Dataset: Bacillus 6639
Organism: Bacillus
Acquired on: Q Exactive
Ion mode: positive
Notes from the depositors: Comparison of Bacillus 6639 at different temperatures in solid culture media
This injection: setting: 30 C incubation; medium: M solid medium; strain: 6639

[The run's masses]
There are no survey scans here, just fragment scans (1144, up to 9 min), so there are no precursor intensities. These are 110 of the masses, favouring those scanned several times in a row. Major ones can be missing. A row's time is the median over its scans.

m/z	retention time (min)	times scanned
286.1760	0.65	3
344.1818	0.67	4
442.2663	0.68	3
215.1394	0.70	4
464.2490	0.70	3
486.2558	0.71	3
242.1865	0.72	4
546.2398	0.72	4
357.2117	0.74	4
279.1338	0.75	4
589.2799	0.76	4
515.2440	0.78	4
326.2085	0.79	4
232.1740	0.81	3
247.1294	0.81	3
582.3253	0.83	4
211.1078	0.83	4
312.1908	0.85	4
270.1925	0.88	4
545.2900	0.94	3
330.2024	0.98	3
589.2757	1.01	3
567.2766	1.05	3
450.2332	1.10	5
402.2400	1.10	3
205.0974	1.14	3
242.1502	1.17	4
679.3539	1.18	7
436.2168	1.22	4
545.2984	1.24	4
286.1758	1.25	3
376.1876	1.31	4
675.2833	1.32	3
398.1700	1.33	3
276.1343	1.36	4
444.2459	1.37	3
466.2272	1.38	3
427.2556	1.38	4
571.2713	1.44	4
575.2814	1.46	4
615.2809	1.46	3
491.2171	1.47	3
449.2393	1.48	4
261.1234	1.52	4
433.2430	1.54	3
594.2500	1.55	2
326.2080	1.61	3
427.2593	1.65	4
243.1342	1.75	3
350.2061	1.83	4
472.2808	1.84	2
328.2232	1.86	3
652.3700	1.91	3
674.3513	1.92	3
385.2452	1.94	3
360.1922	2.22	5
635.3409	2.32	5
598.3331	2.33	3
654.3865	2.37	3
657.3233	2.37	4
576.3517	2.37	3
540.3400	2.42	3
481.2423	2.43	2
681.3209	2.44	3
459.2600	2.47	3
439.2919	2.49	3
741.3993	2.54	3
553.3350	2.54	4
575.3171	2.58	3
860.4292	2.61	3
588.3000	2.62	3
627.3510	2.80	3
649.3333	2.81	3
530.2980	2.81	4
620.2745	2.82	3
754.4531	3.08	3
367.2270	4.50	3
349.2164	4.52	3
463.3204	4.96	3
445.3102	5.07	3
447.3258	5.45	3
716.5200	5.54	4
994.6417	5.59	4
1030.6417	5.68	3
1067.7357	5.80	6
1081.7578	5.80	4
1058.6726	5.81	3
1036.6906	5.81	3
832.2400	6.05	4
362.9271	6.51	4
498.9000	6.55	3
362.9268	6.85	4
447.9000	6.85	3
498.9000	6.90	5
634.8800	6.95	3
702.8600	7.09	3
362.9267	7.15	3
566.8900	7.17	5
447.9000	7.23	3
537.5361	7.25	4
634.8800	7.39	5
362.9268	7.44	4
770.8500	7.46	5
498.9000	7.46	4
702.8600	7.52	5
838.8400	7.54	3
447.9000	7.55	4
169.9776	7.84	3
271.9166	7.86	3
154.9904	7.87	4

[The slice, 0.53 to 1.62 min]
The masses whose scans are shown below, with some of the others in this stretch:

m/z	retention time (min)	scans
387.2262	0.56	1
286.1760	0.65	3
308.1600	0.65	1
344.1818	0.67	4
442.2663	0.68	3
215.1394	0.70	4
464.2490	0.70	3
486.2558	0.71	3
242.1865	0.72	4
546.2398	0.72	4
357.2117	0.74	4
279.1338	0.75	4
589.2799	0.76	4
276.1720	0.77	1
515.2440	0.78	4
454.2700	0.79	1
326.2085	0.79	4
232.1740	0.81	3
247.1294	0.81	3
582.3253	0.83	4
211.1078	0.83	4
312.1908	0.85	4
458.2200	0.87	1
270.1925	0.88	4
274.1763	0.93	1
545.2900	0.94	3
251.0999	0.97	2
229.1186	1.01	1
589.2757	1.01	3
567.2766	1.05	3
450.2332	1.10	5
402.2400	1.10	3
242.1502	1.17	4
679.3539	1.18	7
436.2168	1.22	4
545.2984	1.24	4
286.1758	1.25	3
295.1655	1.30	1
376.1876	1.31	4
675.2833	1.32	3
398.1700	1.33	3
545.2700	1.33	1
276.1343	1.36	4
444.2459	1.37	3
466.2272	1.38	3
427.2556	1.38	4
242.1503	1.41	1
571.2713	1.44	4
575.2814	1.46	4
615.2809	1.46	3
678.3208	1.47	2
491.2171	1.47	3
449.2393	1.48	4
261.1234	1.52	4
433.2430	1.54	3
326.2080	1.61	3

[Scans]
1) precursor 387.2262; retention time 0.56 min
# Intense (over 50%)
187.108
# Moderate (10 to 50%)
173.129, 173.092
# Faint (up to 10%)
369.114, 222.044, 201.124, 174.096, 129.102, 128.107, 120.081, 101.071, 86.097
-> Ion formula probably C22H31N2O4+.
Peak formulas, by exact mass:
187.108 C8H15N2O3+
173.129 C8H17N2O2+
173.092 C7H13N2O3+

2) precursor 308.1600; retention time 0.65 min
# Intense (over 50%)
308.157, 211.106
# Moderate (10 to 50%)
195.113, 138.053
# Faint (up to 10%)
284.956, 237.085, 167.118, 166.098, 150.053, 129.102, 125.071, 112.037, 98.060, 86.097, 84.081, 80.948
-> Likely formula C13H23N3O4 ([M+Na]+, ion C13H23N3NaO4+).
Chance of each structure for C13H23N3O4 [M+Na]+:
Val-Ala-Pro, CC(NC(=O)C(N)C(C)C)C(=O)N1CCCC1C(=O)O (25%)
Ala-Val-Pro, CC(N)C(=O)NC(C(=O)N1CCCC1C(=O)O)C(C)C (9%)
not listed (66%)
Peak formulas, by exact mass:
308.157 C13H23N3NaO4+ precursor
211.106 C8H16N2NaO3+
195.113 C10H15N2O2+
167.118 C9H15N2O+
138.053 C5H9NNaO2+
129.102 C6H13N2O+
112.037 C3H7NNaO2+
84.081 C5H10N+

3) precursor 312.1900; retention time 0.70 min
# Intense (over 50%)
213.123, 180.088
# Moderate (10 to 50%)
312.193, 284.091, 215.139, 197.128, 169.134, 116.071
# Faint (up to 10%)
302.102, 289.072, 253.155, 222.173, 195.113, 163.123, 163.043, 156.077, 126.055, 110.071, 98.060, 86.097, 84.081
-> The ion is C15H26N3O4+.
Peak formulas, by exact mass:
312.193 C15H26N3O4+ precursor
215.139 C10H19N2O3+
213.123 C10H17N2O3+
197.128 C10H17N2O2+
169.134 C9H17N2O+
116.071 C5H10NO2+
98.060 C5H8NO+

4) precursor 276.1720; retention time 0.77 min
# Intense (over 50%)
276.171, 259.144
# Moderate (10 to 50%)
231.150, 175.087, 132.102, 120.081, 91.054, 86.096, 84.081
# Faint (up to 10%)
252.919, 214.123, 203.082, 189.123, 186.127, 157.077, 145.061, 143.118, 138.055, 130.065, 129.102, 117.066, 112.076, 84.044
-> Ion formula probably C15H22N3O2+.
Peak formulas, by exact mass:
276.171 C15H22N3O2+ precursor
259.144 C15H19N2O2+
231.150 C14H19N2O+
203.082 C11H11N2O2+
186.127 C13H16N+
175.087 C10H11N2O+
138.055 C7H8NO2+
132.102 C6H14NO2+
130.065 C9H8N+
129.102 C6H13N2O+
120.081 C8H10N+
117.066 C4H9N2O2+
112.076 C6H10NO+
91.054 C7H7+
86.096 C5H12N+
84.081 C5H10N+

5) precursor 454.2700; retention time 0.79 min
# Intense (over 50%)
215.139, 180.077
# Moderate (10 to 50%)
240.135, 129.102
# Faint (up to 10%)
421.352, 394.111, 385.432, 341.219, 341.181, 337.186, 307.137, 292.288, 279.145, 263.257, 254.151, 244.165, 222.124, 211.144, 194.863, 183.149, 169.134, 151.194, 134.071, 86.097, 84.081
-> Fragments with one fitting formula: 129.102 C6H13N2O+, 84.081 C5H10N+. Ranked ion formulas (unconfirmed): C26H36N3O4+, score 0.48. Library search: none.

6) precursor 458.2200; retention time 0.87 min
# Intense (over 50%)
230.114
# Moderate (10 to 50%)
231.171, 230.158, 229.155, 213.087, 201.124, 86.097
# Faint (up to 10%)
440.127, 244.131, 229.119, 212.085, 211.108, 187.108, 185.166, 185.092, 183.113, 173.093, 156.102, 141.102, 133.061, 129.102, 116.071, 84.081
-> Fragments with one fitting formula: 116.071 C5H10NO2+, 86.097 C5H12N+. No confident formula. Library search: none.

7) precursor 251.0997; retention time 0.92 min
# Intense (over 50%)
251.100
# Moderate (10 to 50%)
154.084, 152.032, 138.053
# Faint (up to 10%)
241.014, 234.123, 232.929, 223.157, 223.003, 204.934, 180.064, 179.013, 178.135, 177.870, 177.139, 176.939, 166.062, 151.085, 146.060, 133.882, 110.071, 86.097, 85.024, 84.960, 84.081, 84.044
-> Likely formula C10H16N2O4 ([M+Na]+, ion C10H16N2NaO4+). Class: Carboxylic acids and derivatives.
Peak formulas, by exact mass:
251.100 C10H16N2NaO4+ precursor
180.064 C7H11NNaO3+
154.084 C6H13NNaO2+
152.032 C5H7NNaO3+
151.085 C6H12N2NaO+
146.060 C9H8NO+
138.053 C5H9NNaO2+
86.097 C5H12N+
84.081 C5H10N+
84.044 C4H6NO+

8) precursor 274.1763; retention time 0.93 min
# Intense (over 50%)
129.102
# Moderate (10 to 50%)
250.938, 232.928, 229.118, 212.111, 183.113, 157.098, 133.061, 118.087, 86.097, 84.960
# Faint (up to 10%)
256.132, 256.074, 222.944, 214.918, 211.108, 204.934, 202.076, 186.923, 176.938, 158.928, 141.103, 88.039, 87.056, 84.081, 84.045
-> Mass differences fit C2H7N to 229.118, C3H9NO2 to 183.113. Fragments with one fitting formula: 157.098 C7H13N2O2+, 129.102 C6H13N2O+, 118.087 C5H12NO2+, 86.097 C5H12N+, 84.081 C5H10N+. No confident formula. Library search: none.

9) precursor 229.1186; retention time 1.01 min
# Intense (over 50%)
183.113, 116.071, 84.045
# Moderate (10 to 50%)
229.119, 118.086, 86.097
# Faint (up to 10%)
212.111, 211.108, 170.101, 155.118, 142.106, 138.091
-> Appears at about the same time as scan 7, and the two masses fit one molecule, C10H16N2O4, as [M+Na]+ there and [M+H]+ here. Level 3: C10H16N2O4 | [M+H]+ | Pyroglutamylvaline or isomer | CC(C)C(NC(=O)C1CCC(=O)N1)C(=O)O.
Peak formulas, by exact mass:
229.119 C10H17N2O4+ precursor
211.108 C10H15N2O3+
183.113 C9H15N2O2+
155.118 C8H15N2O+
138.091 C8H12NO+
118.086 C5H12NO2+
116.071 C5H10NO2+
86.097 C5H12N+
84.045 C4H6NO+

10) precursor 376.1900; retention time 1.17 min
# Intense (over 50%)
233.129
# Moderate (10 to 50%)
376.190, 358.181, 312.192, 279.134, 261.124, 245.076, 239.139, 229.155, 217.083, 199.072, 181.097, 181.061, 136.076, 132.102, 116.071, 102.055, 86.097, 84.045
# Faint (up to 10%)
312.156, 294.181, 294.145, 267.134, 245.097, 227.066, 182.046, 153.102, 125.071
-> Mass differences fit H2O to 358.181. Ranked ion formulas (unconfirmed): C16H30N3O5S+, score 0.73. The first would be C16H29N3O5S as [M+H]+. Assuming C16H30N3O5S+: fragment formulas: 358.181 C16H28N3O4S+, 312.192 C15H26N3O4+, 294.181 C15H24N3O3+, 279.134 C14H19N2O4+, 267.134 C13H19N2O4+, 261.124 C14H17N2O3+, 239.139 C12H19N2O3+, 233.129 C13H17N2O2+, 229.155 C11H21N2O3+, 217.083 C8H13N2O5+, 199.072 C8H11N2O4+, 182.046 C8H8NO4+, 181.097 C9H13N2O2+, 181.061 C8H9N2O3+, 153.102 C8H13N2O+, 136.076 C8H10NO+, 132.102 C6H14NO2+, 125.071 C6H9N2O+, 116.071 C5H10NO2+, 102.055 C4H8NO2+, 86.097 C5H12N+, 84.045 C4H6NO+. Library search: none.

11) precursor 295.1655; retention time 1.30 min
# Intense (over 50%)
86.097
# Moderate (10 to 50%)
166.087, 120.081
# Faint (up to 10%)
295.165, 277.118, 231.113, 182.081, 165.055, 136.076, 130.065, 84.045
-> Tentatively H-Leu-Tyr-OH, CC(C)CC(N)C(=O)NC(Cc1ccc(O)cc1)C(=O)O or a related isomer (C15H22N2O4, [M+H]+). Class: Carboxylic acids and derivatives.
Peak formulas, by exact mass:
295.165 C15H23N2O4+ precursor
231.113 C13H15N2O2+
182.081 C9H12NO3+
166.087 C9H12NO2+
136.076 C8H10NO+
120.081 C8H10N+
86.097 C5H12N+
84.045 C4H6NO+

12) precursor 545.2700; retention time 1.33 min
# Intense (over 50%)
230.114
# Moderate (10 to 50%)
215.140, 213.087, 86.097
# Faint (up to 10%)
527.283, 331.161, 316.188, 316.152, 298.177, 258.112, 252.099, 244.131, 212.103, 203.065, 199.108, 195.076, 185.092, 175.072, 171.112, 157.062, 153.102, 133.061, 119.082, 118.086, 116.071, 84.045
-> Fragments with one fitting formula: 119.082 C4H11N2O2+, 86.097 C5H12N+. No confident formula. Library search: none.

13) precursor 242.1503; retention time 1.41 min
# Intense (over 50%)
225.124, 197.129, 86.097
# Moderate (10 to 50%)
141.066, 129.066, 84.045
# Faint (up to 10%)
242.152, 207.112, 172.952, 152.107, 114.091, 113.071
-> Tentatively CC(C)CC1NC(=O)C(CCC(N)=O)NC1=O or a related isomer (C11H19N3O3, [M+H]+).
Peak formulas, by exact mass:
242.152 C11H20N3O3+ precursor
225.124 C11H17N2O3+
207.112 C11H15N2O2+
197.129 C10H17N2O2+
141.066 C6H9N2O2+
129.066 C5H9N2O2+
86.097 C5H12N+
84.045 C4H6NO+

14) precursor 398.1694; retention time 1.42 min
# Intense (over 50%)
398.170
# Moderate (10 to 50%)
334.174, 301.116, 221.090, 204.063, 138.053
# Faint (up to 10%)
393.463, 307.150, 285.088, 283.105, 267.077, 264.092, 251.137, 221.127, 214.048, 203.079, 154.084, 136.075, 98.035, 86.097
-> Tentatively Pro-Tyr-Pro, O=C(NC(Cc1ccc(O)cc1)C(=O)N1CCCC1C(=O)O)C1CCCN1 or a related isomer (C19H25N3O5, [M+Na]+). This ion alone may not settle the call.
Peak formulas, by exact mass:
398.170 C19H25N3NaO5+ precursor
301.116 C14H18N2NaO4+
283.105 C14H16N2NaO3+
221.090 C9H14N2NaO3+
214.048 C10H9NNaO3+
204.063 C9H11NNaO3+
138.053 C5H9NNaO2+

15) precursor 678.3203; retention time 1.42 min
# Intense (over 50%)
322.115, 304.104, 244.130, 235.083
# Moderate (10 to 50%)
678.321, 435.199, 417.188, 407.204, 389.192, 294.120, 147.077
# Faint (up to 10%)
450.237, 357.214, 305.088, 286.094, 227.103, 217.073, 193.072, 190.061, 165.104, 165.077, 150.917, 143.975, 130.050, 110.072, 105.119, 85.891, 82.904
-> Ion formula probably C29H44N9O10+. Class: Polypeptides.
Peak formulas, by exact mass:
678.321 C29H44N9O10+ precursor
244.130 C10H18N3O4+
235.083 C10H11N4O3+
217.073 C10H9N4O2+
147.077 C5H11N2O3+

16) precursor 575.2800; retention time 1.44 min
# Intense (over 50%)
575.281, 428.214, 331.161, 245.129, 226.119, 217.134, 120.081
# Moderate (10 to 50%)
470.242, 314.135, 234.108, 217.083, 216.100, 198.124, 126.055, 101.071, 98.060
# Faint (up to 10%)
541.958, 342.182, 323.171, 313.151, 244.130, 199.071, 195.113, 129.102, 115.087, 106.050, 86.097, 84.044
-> [M+H]+ of C27H38N6O8; probably NC(=O)CCC(NC(=O)C1CCCN1C(=O)C1CCCN1C(=O)C(N)Cc1ccccc1)C(=O)NC(CO)C(=O)O or a near isomer. Class: Polypeptides.
Peak formulas, by exact mass:
575.281 C27H39N6O8+ precursor
428.214 C18H30N5O7+
342.182 C19H24N3O3+
331.161 C13H23N4O6+
314.135 C13H20N3O6+
313.151 C13H21N4O5+
245.129 C14H17N2O2+
234.108 C8H16N3O5+
226.119 C10H16N3O3+
217.134 C13H17N2O+
217.083 C9H9N6O+
198.124 C9H16N3O2+
195.113 C10H15N2O2+
126.055 C6H8NO2+
120.081 C8H10N+
115.087 C5H11N2O+
106.050 C3H8NO3+
101.071 C4H9N2O+
98.060 C5H8NO+
84.044 C4H6NO+

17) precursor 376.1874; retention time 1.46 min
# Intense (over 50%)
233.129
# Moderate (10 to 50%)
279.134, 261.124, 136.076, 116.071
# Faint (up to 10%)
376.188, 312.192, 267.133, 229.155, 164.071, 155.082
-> Appears at about the same time as scan 14, and the two masses fit one molecule, C19H25N3O5, as [M+Na]+ there and [M+H]+ here. [M+H]+ of C19H25N3O5; probably Pro-Tyr-Pro, O=C(NC(Cc1ccc(O)cc1)C(=O)N1CCCC1C(=O)O)C1CCCN1 or a near isomer.
Peak formulas, by exact mass:
376.188 C19H26N3O5+ precursor
279.134 C14H19N2O4+
261.124 C14H17N2O3+
233.129 C13H17N2O2+
136.076 C8H10NO+
116.071 C5H10NO2+

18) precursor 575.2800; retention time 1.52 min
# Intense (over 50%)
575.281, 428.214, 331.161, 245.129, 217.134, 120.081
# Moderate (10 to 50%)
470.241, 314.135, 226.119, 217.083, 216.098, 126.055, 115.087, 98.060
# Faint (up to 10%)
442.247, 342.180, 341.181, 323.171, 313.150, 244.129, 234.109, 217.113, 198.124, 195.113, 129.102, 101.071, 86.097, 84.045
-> [M+H]+ of C27H38N6O8; probably NC(=O)CCC(NC(=O)C1CCCN1C(=O)C1CCCN1C(=O)C(N)Cc1ccccc1)C(=O)NC(CO)C(=O)O or a near isomer. Class: Polypeptides.
Peak formulas, by exact mass:
575.281 C27H39N6O8+ precursor
470.241 C24H32N5O5+
428.214 C18H30N5O7+
331.161 C13H23N4O6+
314.135 C13H20N3O6+
313.150 C13H21N4O5+
245.129 C14H17N2O2+
244.129 C10H18N3O4+
234.109 C8H16N3O5+
226.119 C10H16N3O3+
217.134 C13H17N2O+
216.098 C8H14N3O4+
198.124 C9H16N3O2+
195.113 C10H15N2O2+
129.102 C6H13N2O+
126.055 C6H8NO2+
120.081 C8H10N+
115.087 C5H11N2O+
98.060 C5H8NO+
86.097 C5H12N+

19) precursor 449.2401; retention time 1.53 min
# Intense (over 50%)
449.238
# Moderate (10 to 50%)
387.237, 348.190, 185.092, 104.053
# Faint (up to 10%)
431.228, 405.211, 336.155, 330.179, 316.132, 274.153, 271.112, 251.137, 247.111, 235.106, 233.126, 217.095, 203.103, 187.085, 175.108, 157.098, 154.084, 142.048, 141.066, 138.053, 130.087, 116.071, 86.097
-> Fragments with one fitting formula: 141.066 C6H9N2O2+, 130.087 C6H12NO2+, 116.071 C5H10NO2+. No confident formula. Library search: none.

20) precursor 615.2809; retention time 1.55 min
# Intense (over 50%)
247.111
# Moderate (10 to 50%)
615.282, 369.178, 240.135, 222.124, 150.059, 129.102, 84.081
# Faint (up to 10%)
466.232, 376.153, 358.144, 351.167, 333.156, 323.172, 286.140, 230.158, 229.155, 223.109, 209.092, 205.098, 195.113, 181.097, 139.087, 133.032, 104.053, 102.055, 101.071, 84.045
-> Likely formula C26H42N6O9S ([M+H]+, ion C26H43N6O9S+). Class: Polypeptides.
Chance of each structure for C26H42N6O9S [M+H]+:
CSCCC(NC(=O)C1CCCN1C(=O)C(CCC(=O)O)NC(=O)C(CCCCN)NC(=O)C1CCC(=O)N1)C(=O)O (in silico) (23%)
not listed (77%)
Peak formulas, by exact mass:
615.282 C26H43N6O9S+ precursor
369.178 C16H25N4O6+
351.167 C16H23N4O5+
286.140 C12H20N3O5+
240.135 C11H18N3O3+
222.124 C11H16N3O2+
209.092 C10H13N2O3+
205.098 C11H13N2O2+
195.113 C10H15N2O2+
181.097 C9H13N2O2+
150.059 C5H12NO2S+
129.102 C6H13N2O+
84.081 C5H10N+
84.045 C4H6NO+

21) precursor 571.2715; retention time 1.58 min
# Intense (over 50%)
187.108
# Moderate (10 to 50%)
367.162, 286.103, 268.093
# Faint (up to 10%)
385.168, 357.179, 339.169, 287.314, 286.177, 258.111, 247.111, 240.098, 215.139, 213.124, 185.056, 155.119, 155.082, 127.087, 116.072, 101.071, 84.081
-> Likely formula C24H38N6O10 ([M+H]+, ion C24H39N6O10+).
Peak formulas, by exact mass:
367.162 C16H23N4O6+
286.103 C11H16N3O6+
268.093 C11H14N3O5+
187.108 C8H15N2O3+
185.056 C7H9N2O4+

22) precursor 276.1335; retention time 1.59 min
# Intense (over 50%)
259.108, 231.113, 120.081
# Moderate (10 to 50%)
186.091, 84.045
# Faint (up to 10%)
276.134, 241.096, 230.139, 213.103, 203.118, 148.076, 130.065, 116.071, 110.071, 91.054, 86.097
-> The ion is C14H18N3O3+. Class: Carboxylic acids and derivatives.
Peak formulas, by exact mass:
276.134 C14H18N3O3+ precursor
259.108 C14H15N2O3+
231.113 C13H15N2O2+
186.091 C12H12NO+
120.081 C8H10N+
116.071 C5H10NO2+
110.071 C5H8N3+
91.054 C7H7+
84.045 C4H6NO+

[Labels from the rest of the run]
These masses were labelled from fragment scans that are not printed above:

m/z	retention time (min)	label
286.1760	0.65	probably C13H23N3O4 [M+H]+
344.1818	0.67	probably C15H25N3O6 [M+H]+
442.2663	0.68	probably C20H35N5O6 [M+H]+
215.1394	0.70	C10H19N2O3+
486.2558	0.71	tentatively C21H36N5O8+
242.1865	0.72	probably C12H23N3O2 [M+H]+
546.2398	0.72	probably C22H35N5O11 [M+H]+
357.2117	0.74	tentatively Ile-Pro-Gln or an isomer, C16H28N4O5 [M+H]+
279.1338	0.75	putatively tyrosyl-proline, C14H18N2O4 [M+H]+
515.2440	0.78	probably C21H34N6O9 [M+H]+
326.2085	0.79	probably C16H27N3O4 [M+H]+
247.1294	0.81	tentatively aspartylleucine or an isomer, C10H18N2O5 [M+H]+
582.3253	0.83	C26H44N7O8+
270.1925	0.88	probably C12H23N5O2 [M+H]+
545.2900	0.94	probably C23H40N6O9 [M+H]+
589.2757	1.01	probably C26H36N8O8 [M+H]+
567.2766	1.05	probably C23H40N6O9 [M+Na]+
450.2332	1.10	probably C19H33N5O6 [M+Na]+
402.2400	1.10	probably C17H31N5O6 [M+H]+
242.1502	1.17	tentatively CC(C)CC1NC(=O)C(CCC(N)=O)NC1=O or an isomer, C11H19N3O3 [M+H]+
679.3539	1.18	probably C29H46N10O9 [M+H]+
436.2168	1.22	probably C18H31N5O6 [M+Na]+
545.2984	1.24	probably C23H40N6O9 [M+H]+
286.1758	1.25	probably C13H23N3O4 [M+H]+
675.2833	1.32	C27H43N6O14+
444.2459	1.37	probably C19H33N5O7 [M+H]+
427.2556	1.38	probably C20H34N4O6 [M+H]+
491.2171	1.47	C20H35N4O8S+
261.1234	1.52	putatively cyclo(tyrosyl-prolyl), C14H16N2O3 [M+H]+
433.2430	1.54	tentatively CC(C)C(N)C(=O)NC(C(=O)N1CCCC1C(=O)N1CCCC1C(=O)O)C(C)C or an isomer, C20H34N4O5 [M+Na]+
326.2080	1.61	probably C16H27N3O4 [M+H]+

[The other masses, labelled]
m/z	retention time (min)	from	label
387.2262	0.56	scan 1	tentatively C22H31N2O4+
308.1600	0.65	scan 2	probably C13H23N3O4 [M+Na]+
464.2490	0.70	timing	probably [M+Na]+ of the molecule that gives 442.2663 (C20H35N5O6)
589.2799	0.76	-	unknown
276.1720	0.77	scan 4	tentatively C15H22N3O2+
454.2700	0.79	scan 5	unknown
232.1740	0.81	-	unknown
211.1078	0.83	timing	probably [M+H-2H2O]+ of the molecule that gives 247.1294 (tentatively aspartylleucine or an isomer)
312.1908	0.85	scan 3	C15H26N3O4+
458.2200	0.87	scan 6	unknown
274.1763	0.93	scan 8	unknown
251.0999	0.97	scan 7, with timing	probably [M+Na]+ of the molecule that gives 229.1186 (tentatively Pyroglutamylvaline or an isomer)
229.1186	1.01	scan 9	tentatively Pyroglutamylvaline or an isomer, C10H16N2O4 [M+H]+
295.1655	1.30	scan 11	tentatively H-Leu-Tyr-OH or an isomer, C15H22N2O4 [M+H]+
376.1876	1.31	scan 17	likely Pro-Tyr-Pro or an isomer, C19H25N3O5 [M+H]+
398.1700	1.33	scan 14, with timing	probably [M+Na]+ of the molecule that gives 376.1876 (likely Pro-Tyr-Pro or an isomer)
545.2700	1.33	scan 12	unknown
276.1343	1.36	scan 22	C14H18N3O3+
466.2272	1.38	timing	probably [M+Na]+ of the molecule that gives 444.2459 (C19H33N5O7)
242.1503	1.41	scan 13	tentatively CC(C)CC1NC(=O)C(CCC(N)=O)NC1=O or an isomer, C11H19N3O3 [M+H]+
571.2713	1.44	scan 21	probably C24H38N6O10 [M+H]+
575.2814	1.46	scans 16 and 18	likely NC(=O)CCC(NC(=O)C1CCCN1C(=O)C1CCCN1C(=O)C(N)Cc1ccccc1)C(=O)NC(CO)C(=O)O or an isomer, C27H38N6O8 [M+H]+
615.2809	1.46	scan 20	probably C26H42N6O9S [M+H]+
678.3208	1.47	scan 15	tentatively C29H44N9O10+
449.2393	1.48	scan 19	unknown

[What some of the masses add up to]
- At 0.68 min, 2 masses probably come from one molecule, C20H35N5O6: 442.2663 [M+H]+ and 464.2490 [M+Na]+.
- At 0.81 min, 2 masses probably come from one molecule, tentatively aspartylleucine or an isomer (C10H18N2O5): 247.1294 [M+H]+ and 211.1078 [M+H-2H2O]+.
- At 1.01 min, 2 masses probably come from one molecule, tentatively Pyroglutamylvaline or an isomer (C10H16N2O4): 229.1186 [M+H]+ and 251.0999 [M+Na]+.
- At 1.31 min, 2 masses probably come from one molecule, likely Pro-Tyr-Pro or an isomer (C19H25N3O5): 376.1876 [M+H]+ and 398.1700 [M+Na]+.
- At 1.37 min, 2 masses probably come from one molecule, C19H33N5O7: 444.2459 [M+H]+ and 466.2272 [M+Na]+.